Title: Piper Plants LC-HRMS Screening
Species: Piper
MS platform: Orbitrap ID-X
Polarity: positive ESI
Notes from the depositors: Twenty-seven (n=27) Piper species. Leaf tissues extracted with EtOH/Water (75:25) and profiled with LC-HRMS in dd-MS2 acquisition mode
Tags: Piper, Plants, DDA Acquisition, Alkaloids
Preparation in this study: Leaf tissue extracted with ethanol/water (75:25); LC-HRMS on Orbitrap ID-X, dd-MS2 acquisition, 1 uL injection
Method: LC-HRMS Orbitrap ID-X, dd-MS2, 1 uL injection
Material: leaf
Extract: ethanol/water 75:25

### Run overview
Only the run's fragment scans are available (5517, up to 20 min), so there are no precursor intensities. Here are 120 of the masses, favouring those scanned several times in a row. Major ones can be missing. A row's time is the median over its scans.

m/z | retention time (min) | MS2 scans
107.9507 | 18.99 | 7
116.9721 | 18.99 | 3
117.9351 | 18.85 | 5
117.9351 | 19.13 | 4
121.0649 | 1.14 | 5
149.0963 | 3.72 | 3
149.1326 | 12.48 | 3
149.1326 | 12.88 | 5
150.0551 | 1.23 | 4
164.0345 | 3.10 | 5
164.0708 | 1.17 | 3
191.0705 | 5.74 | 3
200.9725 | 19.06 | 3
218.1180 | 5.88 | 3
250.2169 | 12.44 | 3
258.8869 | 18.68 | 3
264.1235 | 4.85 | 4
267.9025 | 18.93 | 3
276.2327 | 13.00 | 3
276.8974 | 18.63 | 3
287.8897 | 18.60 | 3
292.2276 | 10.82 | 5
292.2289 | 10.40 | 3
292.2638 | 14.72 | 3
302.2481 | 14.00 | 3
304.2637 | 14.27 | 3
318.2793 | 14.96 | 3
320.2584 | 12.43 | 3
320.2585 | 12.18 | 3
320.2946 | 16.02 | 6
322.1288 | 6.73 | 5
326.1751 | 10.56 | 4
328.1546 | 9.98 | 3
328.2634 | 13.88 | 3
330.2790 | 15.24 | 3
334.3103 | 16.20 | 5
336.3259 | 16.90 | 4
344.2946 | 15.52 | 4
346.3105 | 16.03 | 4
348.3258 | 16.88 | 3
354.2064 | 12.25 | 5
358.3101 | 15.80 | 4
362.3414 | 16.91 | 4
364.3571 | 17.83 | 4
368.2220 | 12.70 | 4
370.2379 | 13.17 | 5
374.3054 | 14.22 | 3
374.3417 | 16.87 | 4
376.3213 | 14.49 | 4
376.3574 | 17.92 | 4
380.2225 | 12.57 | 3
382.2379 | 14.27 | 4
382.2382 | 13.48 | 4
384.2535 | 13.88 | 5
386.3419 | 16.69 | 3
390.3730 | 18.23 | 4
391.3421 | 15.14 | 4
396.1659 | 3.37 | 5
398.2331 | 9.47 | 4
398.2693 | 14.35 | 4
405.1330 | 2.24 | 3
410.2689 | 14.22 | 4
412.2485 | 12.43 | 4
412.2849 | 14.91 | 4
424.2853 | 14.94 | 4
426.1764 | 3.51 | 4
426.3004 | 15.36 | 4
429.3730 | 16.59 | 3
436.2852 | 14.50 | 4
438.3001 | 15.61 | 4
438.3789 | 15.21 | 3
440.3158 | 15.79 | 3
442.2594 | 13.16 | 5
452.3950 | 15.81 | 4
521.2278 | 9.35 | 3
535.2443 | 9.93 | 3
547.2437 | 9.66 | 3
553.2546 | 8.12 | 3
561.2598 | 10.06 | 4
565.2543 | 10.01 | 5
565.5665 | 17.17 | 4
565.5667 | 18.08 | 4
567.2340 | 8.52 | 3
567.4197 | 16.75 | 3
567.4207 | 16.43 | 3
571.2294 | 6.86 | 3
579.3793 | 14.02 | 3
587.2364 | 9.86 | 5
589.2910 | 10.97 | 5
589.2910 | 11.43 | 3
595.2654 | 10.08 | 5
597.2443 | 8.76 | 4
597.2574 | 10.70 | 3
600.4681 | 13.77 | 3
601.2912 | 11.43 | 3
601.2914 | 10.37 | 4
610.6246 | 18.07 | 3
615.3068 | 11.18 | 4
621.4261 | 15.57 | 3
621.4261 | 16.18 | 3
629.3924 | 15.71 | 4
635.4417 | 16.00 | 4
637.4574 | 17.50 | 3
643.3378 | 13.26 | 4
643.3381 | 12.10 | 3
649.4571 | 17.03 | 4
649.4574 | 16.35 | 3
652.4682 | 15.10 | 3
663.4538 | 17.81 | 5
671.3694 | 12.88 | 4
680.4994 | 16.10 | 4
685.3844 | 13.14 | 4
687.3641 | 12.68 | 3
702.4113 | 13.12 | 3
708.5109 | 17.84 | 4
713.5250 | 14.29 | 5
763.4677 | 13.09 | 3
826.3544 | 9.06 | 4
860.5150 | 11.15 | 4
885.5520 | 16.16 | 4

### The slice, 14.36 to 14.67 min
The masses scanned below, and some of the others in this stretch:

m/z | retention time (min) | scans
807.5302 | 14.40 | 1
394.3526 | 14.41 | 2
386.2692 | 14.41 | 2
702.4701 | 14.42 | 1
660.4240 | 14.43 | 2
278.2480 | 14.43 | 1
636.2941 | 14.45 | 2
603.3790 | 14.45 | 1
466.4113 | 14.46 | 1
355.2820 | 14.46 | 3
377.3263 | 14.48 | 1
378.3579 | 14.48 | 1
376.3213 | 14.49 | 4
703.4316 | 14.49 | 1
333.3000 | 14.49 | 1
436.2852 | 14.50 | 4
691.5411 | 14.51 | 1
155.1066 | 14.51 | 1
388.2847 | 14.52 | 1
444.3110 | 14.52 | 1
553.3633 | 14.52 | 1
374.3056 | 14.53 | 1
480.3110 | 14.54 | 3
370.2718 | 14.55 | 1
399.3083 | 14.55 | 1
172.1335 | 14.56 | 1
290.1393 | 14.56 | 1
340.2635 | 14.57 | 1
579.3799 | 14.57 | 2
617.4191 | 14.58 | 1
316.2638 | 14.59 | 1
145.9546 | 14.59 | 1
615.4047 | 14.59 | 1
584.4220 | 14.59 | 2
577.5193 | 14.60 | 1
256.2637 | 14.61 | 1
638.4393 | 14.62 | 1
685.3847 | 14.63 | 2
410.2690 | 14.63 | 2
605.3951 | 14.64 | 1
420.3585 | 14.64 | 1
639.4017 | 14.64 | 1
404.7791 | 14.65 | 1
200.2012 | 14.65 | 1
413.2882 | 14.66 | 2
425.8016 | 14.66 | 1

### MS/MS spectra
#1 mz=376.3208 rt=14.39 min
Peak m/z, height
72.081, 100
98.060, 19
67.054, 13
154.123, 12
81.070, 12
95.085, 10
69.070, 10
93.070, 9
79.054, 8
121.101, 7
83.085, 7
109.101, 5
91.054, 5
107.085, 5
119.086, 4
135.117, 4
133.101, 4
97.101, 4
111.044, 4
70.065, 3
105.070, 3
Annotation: Ion formula C24H42NO2+; adduct and structure open. Confidence 0.99.
Assigned peaks: 67.054 C5H7+ | 69.070 C5H9+ | 72.081 C4H10N+ | 79.054 C6H7+ | 81.070 C6H9+ | 83.085 C6H11+ | 91.054 C7H7+ | 93.070 C7H9+ | 95.085 C7H11+ | 98.060 C5H8NO+ | 107.085 C8H11+ | 109.101 C8H13+ | 119.086 C9H11+ | 121.101 C9H13+ | 154.123 C9H16NO+

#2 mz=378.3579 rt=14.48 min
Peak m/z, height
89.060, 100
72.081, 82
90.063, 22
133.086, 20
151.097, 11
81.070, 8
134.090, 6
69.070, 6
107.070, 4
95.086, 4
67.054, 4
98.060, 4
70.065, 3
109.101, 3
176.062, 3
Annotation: Ion formula C21H48NO4+; adduct and structure open. Confidence 0.99. Likely class: Organooxygen compounds.
Assigned peaks: 67.054 C5H7+ | 69.070 C5H9+ | 81.070 C6H9+ | 95.086 C7H11+ | 107.070 C4H11O3+ | 151.097 C6H15O4+

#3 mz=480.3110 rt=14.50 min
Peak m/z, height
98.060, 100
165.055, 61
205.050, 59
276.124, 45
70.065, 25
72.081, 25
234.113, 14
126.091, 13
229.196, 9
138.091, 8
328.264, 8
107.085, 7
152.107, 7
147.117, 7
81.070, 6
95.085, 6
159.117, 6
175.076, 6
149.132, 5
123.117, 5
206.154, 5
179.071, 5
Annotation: Best ion formula, uncertain: C30H42NO4+. Confidence 0.83.
Assigned peaks: 70.065 C4H8N+ | 72.081 C4H10N+ | 81.070 C6H9+ | 95.085 C7H11+ | 98.060 C5H8NO+ | 107.085 C8H11+ | 123.117 C9H15+ | 126.091 C7H12NO+ | 138.091 C8H12NO+ | 147.117 C11H15+ | 149.132 C11H17+ | 152.107 C9H14NO+ | 159.117 C12H15+ | 165.055 C9H9O3+ | 175.076 C11H11O2+ | 179.071 C10H11O3+ | 205.050 C11H9O4+ | 206.154 C13H20NO+ | 234.113 C13H16NO3+ | 276.124 C15H18NO4+ | 328.264 C22H34NO+

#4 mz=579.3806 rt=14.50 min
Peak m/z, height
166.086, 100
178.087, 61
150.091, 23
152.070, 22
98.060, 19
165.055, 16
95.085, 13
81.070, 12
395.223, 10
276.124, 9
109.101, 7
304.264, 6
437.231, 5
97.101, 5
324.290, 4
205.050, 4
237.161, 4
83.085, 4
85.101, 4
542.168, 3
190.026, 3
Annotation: Fragments with one fitting formula: 166.086 C9H12NO2+, 152.070 C8H10NO2+, 150.091 C9H12NO+, 109.101 C8H13+, 98.060 C5H8NO+, 95.085 C7H11+, 81.070 C6H9+. Formula candidates: C35H51N2O5+, score 0.21.

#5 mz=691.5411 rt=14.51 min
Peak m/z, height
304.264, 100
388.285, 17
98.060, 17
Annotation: Best ion formula, uncertain: C44H71N2O4+. Confidence 0.51.
Assigned peaks: 98.060 C5H8NO+ | 304.264 C20H34NO+ | 388.285 C24H38NO3+

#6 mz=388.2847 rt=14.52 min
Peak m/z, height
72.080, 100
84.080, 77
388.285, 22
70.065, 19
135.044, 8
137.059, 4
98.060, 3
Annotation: Ion formula C24H38NO3+; adduct and structure open. Confidence 1.00.
Assigned peaks: 70.065 C4H8N+ | 72.080 C4H10N+ | 84.080 C5H10N+ | 135.044 C8H7O2+ | 388.285 C24H38NO3+ precursor

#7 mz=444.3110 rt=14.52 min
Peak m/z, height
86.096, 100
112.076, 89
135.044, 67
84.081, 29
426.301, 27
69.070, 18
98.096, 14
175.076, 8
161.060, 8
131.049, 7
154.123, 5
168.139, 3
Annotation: Ion formula C27H42NO4+; adduct and structure open. Confidence 1.00. Likely class: Benzodioxoles.
Assigned peaks: 69.070 C5H9+ | 84.081 C5H10N+ | 86.096 C5H12N+ | 98.096 C6H12N+ | 112.076 C6H10NO+ | 131.049 C9H7O+ | 135.044 C8H7O2+ | 154.123 C9H16NO+ | 161.060 C10H9O2+ | 175.076 C11H11O2+ | 426.301 C27H40NO3+

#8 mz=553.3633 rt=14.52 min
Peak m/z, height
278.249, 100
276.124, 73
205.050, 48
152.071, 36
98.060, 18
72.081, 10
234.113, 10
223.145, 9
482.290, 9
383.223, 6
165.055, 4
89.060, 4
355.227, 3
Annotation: Fragments with one fitting formula: 152.071 C8H10NO2+, 98.060 C5H8NO+, 72.081 C4H10N+. Formula candidates: C33H49N2O5+, score 0.30.

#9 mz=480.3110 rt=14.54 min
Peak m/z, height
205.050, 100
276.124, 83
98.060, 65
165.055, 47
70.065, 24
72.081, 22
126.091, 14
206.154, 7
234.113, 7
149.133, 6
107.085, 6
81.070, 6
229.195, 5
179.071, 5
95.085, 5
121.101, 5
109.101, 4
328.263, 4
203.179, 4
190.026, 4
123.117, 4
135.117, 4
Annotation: Best ion formula, uncertain: C30H42NO4+. Confidence 0.83.
Assigned peaks: 70.065 C4H8N+ | 72.081 C4H10N+ | 81.070 C6H9+ | 95.085 C7H11+ | 98.060 C5H8NO+ | 107.085 C8H11+ | 109.101 C8H13+ | 121.101 C9H13+ | 126.091 C7H12NO+ | 149.133 C11H17+ | 165.055 C9H9O3+ | 179.071 C10H11O3+ | 203.179 C15H23+ | 205.050 C11H9O4+ | 206.154 C13H20NO+ | 229.195 C17H25+ | 234.113 C13H16NO3+ | 276.124 C15H18NO4+ | 328.263 C22H34NO+

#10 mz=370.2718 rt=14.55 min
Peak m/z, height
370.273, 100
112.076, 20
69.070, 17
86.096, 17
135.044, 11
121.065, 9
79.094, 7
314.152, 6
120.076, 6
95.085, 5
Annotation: C22H37NNaO2+; most likely C22H37NO2 as [M+Na]+. No structure assigned. Another ion of the same compound would help confirm this. Confidence 0.75.
Assigned peaks: 69.070 C5H9+ | 86.096 C5H12N+ | 95.085 C7H11+ | 112.076 C6H10NO+ | 121.065 C8H9O+ | 135.044 C8H7O2+ | 370.273 C22H37NNaO2+ precursor

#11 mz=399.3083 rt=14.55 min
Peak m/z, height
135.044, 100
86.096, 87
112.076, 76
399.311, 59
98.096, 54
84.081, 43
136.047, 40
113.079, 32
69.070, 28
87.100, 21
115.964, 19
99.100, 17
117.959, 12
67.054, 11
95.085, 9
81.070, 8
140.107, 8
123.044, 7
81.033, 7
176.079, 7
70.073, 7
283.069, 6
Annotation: Fragments with one fitting formula: 140.107 C8H14NO+, 112.076 C6H10NO+, 98.096 C6H12N+, 95.085 C7H11+, 86.096 C5H12N+, 84.081 C5H10N+, 81.070 C6H9+, 81.033 C5H5O+, 69.070 C5H9+, 67.054 C5H7+. Commonly read as 86.096 (leucine or isoleucine immonium), 84.081 (lysine or pipecolate immonium), though other structures fit.

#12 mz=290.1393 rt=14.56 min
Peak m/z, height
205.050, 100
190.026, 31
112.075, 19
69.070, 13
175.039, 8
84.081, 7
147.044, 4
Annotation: [M+H]+ of C16H19NO4; a weak lead is COc1cc2c(cc1C=CC(=O)N1CCCCC1)OCO2 or something close to it. Confidence 0.52.
Ranked candidates for C16H19NO4 [M+H]+: COc1cc2c(cc1C=CC(=O)N1CCCCC1)OCO2 0.40 | COc1cc(C=CC(=O)N2CCCCC2)cc2c1OCO2 0.04 | not listed 0.56
Assigned peaks: 69.070 C5H9+ | 84.081 C5H10N+ | 112.075 C6H10NO+ | 175.039 C10H7O3+ | 190.026 C10H6O4+• | 205.050 C11H9O4+

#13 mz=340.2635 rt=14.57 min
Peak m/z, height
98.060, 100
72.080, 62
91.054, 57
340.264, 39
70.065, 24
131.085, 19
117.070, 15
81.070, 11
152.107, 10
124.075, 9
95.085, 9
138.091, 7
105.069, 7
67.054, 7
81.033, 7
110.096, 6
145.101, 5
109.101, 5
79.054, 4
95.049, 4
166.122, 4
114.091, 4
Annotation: C23H34NO+; most likely C23H33NO as [M+H]+. No structure assigned. Confidence 0.96.
Ranked candidates for C23H33NO [M+H]+: O=C(C=CC=CCCCCCCCCc1ccccc1)N1CCCC1 (in silico) 0.07 | not listed 0.93
Assigned peaks: 67.054 C5H7+ | 70.065 C4H8N+ | 72.080 C4H10N+ | 79.054 C6H7+ | 81.033 C5H5O+ | 81.070 C6H9+ | 91.054 C7H7+ | 95.049 C6H7O+ | 95.085 C7H11+ | 98.060 C5H8NO+ | 105.069 C8H9+ | 109.101 C8H13+ | 110.096 C7H12N+ | 117.070 C9H9+ | 124.075 C7H10NO+ | 131.085 C10H11+ | 138.091 C8H12NO+ | 145.101 C11H13+ | 152.107 C9H14NO+ | 340.264 C23H34NO+ precursor

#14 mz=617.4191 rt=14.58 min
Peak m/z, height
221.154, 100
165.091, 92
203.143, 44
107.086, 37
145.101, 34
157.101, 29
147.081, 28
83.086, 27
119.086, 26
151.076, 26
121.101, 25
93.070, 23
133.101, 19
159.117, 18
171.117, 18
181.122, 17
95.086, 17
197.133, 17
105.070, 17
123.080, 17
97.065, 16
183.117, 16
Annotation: Best ion formula, uncertain: C40H57O5+. Confidence 0.88. Likely class: Prenol lipids.
Assigned peaks: 83.086 C6H11+ | 93.070 C7H9+ | 95.086 C7H11+ | 97.065 C6H9O+ | 105.070 C8H9+ | 107.086 C8H11+ | 119.086 C9H11+ | 121.101 C9H13+ | 123.080 C8H11O+ | 133.101 C10H13+ | 145.101 C11H13+ | 147.081 C10H11O+ | 151.076 C9H11O2+ | 157.101 C12H13+ | 159.117 C12H15+ | 165.091 C10H13O2+ | 171.117 C13H15+ | 181.122 C11H17O2+ | 183.117 C14H15+ | 197.133 C15H17+ | 203.143 C14H19O+ | 221.154 C14H21O2+

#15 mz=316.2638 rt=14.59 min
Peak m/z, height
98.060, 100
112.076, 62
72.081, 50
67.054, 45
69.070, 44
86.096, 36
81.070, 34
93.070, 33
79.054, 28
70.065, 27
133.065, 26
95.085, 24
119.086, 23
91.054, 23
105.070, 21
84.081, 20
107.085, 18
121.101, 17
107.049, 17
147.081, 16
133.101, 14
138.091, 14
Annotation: Ion formula C21H34NO+; adduct and structure open. Confidence 0.98.
Assigned peaks: 67.054 C5H7+ | 69.070 C5H9+ | 70.065 C4H8N+ | 72.081 C4H10N+ | 79.054 C6H7+ | 81.070 C6H9+ | 84.081 C5H10N+ | 86.096 C5H12N+ | 91.054 C7H7+ | 93.070 C7H9+ | 95.085 C7H11+ | 98.060 C5H8NO+ | 105.070 C8H9+ | 107.049 C7H7O+ | 107.085 C8H11+ | 112.076 C6H10NO+ | 119.086 C9H11+ | 121.101 C9H13+ | 133.065 C9H9O+ | 133.101 C10H13+ | 138.091 C8H12NO+ | 147.081 C10H11O+

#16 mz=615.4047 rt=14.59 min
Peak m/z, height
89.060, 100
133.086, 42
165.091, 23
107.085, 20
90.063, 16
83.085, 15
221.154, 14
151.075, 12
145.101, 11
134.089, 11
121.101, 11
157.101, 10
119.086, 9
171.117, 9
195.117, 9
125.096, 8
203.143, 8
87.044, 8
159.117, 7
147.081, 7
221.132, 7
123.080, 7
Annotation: Fragments with one fitting formula: 171.117 C13H15+, 165.091 C10H13O2+, 159.117 C12H15+, 157.101 C12H13+, 145.101 C11H13+, 133.086 C6H13O3+, 125.096 C8H13O+, 123.080 C8H11O+, 121.101 C9H13+, 119.086 C9H11+, 107.085 C8H11+, 89.060 C4H9O2+, 87.044 C4H7O2+, 83.085 C6H11+. Commonly read as 133.086 (polyethylene glycol unit), 89.060 (polyethylene glycol unit), though other structures fit.

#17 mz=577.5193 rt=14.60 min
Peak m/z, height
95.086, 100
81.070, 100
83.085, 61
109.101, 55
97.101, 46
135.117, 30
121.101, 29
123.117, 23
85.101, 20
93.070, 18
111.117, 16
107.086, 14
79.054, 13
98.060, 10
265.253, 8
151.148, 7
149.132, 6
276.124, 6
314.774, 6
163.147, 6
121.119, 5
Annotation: Best ion formula, uncertain: C37H69O4+.
Assigned peaks: 79.054 C6H7+ | 81.070 C6H9+ | 83.085 C6H11+ | 85.101 C6H13+ | 93.070 C7H9+ | 95.086 C7H11+ | 97.101 C7H13+ | 107.086 C8H11+ | 109.101 C8H13+ | 111.117 C8H15+ | 121.101 C9H13+ | 123.117 C9H15+ | 135.117 C10H15+ | 149.132 C11H17+ | 151.148 C11H19+ | 265.253 C18H33O+

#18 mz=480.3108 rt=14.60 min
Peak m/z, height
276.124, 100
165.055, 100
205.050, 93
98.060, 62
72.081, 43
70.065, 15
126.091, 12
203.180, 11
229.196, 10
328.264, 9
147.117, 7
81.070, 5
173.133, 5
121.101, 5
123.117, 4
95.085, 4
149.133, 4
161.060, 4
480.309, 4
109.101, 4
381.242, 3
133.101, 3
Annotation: Best ion formula, uncertain: C30H42NO4+. Confidence 0.83.
Assigned peaks: 70.065 C4H8N+ | 72.081 C4H10N+ | 81.070 C6H9+ | 98.060 C5H8NO+ | 121.101 C9H13+ | 126.091 C7H12NO+ | 147.117 C11H15+ | 165.055 C9H9O3+ | 173.133 C13H17+ | 203.180 C15H23+ | 205.050 C11H9O4+ | 229.196 C17H25+ | 276.124 C15H18NO4+ | 328.264 C22H34NO+ | 480.309 C30H42NO4+ precursor

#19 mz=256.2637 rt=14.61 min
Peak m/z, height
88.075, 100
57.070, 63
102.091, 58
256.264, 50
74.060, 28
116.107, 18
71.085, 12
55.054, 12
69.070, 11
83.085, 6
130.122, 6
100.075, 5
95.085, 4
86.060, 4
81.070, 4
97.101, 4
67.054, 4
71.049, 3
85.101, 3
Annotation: Neutral formula C16H33NO ([M+H]+); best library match Palmitamide, SMILES CCCCCCCCCCCCCCCC(N)=O. Branching and double-bond position are not determined by this spectrum. Class: Lipids and lipid-like molecules > Fatty Acyls.
Assigned peaks: 55.054 C4H7+ | 57.070 C4H9+ | 67.054 C5H7+ | 69.070 C5H9+ | 71.049 C4H7O+ | 71.085 C5H11+ | 74.060 C3H8NO+ | 81.070 C6H9+ | 83.085 C6H11+ | 85.101 C6H13+ | 86.060 C4H8NO+ | 88.075 C4H10NO+ | 95.085 C7H11+ | 97.101 C7H13+ | 100.075 C5H10NO+ | 102.091 C5H12NO+ | 116.107 C6H14NO+ | 130.122 C7H16NO+ | 256.264 C16H34NO+ precursor

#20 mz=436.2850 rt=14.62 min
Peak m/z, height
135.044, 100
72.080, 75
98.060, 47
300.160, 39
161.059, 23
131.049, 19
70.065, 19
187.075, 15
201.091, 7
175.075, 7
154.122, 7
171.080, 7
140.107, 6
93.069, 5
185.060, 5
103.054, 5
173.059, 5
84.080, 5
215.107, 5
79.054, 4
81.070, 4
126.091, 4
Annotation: Ion formula C28H38NO3+; adduct and structure open. Confidence 0.95.
Assigned peaks: 70.065 C4H8N+ | 72.080 C4H10N+ | 79.054 C6H7+ | 81.070 C6H9+ | 84.080 C5H10N+ | 93.069 C7H9+ | 98.060 C5H8NO+ | 103.054 C8H7+ | 126.091 C7H12NO+ | 131.049 C9H7O+ | 135.044 C8H7O2+ | 140.107 C8H14NO+ | 154.122 C9H16NO+ | 161.059 C10H9O2+ | 171.080 C12H11O+ | 173.059 C11H9O2+ | 175.075 C11H11O2+ | 185.060 C12H9O2+ | 187.075 C12H11O2+ | 201.091 C13H13O2+ | 215.107 C14H15O2+ | 300.160 C18H22NO3+

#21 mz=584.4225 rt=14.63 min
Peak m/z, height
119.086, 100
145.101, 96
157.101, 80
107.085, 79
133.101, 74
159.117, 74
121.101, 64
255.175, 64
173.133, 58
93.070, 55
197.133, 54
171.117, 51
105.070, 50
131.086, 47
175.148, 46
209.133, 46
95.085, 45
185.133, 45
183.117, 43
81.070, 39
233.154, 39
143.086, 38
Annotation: Fragments with one fitting formula: 173.133 C13H17+, 171.117 C13H15+, 159.117 C12H15+, 157.101 C12H13+, 145.101 C11H13+, 143.086 C11H11+, 133.101 C10H13+, 131.086 C10H11+, 121.101 C9H13+, 119.086 C9H11+, 107.085 C8H11+, 105.070 C8H9+, 95.085 C7H11+, 93.070 C7H9+, 81.070 C6H9+.

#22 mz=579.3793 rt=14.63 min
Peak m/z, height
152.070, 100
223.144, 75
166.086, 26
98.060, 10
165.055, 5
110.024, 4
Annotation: Formula candidates: C35H51N2O5+, score 0.61. If C35H51N2O5+: fragments: 223.144 C12H19N2O2+, 166.086 C9H12NO2+, 165.055 C9H9O3+, 152.070 C8H10NO2+, 98.060 C5H8NO+.

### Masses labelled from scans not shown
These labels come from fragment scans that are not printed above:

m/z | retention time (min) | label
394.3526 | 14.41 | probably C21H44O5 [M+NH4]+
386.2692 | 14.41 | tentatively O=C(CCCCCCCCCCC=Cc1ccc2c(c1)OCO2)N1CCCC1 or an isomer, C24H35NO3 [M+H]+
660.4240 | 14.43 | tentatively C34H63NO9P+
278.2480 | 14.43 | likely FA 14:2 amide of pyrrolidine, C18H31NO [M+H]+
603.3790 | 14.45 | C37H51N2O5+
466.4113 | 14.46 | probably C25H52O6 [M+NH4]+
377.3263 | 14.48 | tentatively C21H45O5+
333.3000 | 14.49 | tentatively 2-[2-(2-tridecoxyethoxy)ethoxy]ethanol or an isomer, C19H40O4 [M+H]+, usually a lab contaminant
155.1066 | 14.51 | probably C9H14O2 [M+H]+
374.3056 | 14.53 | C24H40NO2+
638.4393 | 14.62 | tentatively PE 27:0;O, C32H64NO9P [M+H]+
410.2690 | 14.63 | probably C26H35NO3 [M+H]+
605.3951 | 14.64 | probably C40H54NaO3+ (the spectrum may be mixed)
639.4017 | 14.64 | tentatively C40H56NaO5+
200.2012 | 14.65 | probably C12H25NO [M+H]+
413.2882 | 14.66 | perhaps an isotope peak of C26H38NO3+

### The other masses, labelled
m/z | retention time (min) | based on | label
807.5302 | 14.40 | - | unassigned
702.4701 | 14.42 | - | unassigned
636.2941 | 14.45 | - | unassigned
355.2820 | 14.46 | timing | probably [M+Na]+ of the molecule that gives 333.3000 (tentatively 2-[2-(2-tridecoxyethoxy)ethoxy]ethanol or an isomer), usually a lab contaminant
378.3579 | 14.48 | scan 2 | C21H48NO4+
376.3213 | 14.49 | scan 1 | C24H42NO2+
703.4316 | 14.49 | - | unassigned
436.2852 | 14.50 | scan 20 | C28H38NO3+
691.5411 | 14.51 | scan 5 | tentatively C44H71N2O4+
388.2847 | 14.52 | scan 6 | C24H38NO3+
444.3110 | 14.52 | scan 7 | C27H42NO4+
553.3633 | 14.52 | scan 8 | unassigned
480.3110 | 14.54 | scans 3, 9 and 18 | tentatively C30H42NO4+
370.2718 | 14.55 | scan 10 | probably C22H37NO2 [M+Na]+
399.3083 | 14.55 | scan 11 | unassigned
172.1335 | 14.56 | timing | probably [M+NH4]+ of the molecule that gives 155.1066 (C9H14O2)
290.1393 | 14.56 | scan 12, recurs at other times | tentatively COc1cc2c(cc1C=CC(=O)N1CCCCC1)OCO2 or an isomer, C16H19NO4 [M+H]+ (perhaps background, or a peak's tail)
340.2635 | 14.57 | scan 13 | probably C23H33NO [M+H]+
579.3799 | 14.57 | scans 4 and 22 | unassigned
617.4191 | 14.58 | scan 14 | tentatively C40H57O5+
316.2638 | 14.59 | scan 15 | C21H34NO+
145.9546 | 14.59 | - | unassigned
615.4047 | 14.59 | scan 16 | unassigned
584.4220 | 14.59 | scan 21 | unassigned
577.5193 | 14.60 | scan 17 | tentatively C37H69O4+
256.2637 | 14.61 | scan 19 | putatively Palmitamide or an isomer, C16H33NO [M+H]+, usually a lab contaminant
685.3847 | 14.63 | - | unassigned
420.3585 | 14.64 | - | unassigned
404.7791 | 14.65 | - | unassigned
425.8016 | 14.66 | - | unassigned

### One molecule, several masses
- At 14.49 min, 2 masses probably come from one molecule, tentatively 2-[2-(2-tridecoxyethoxy)ethoxy]ethanol or an isomer (C19H40O4), usually a lab contaminant: 333.3000 [M+H]+ and 355.2820 [M+Na]+.
- At 14.51 min, 2 masses probably come from one molecule, C9H14O2: 155.1066 [M+H]+ and 172.1335 [M+NH4]+.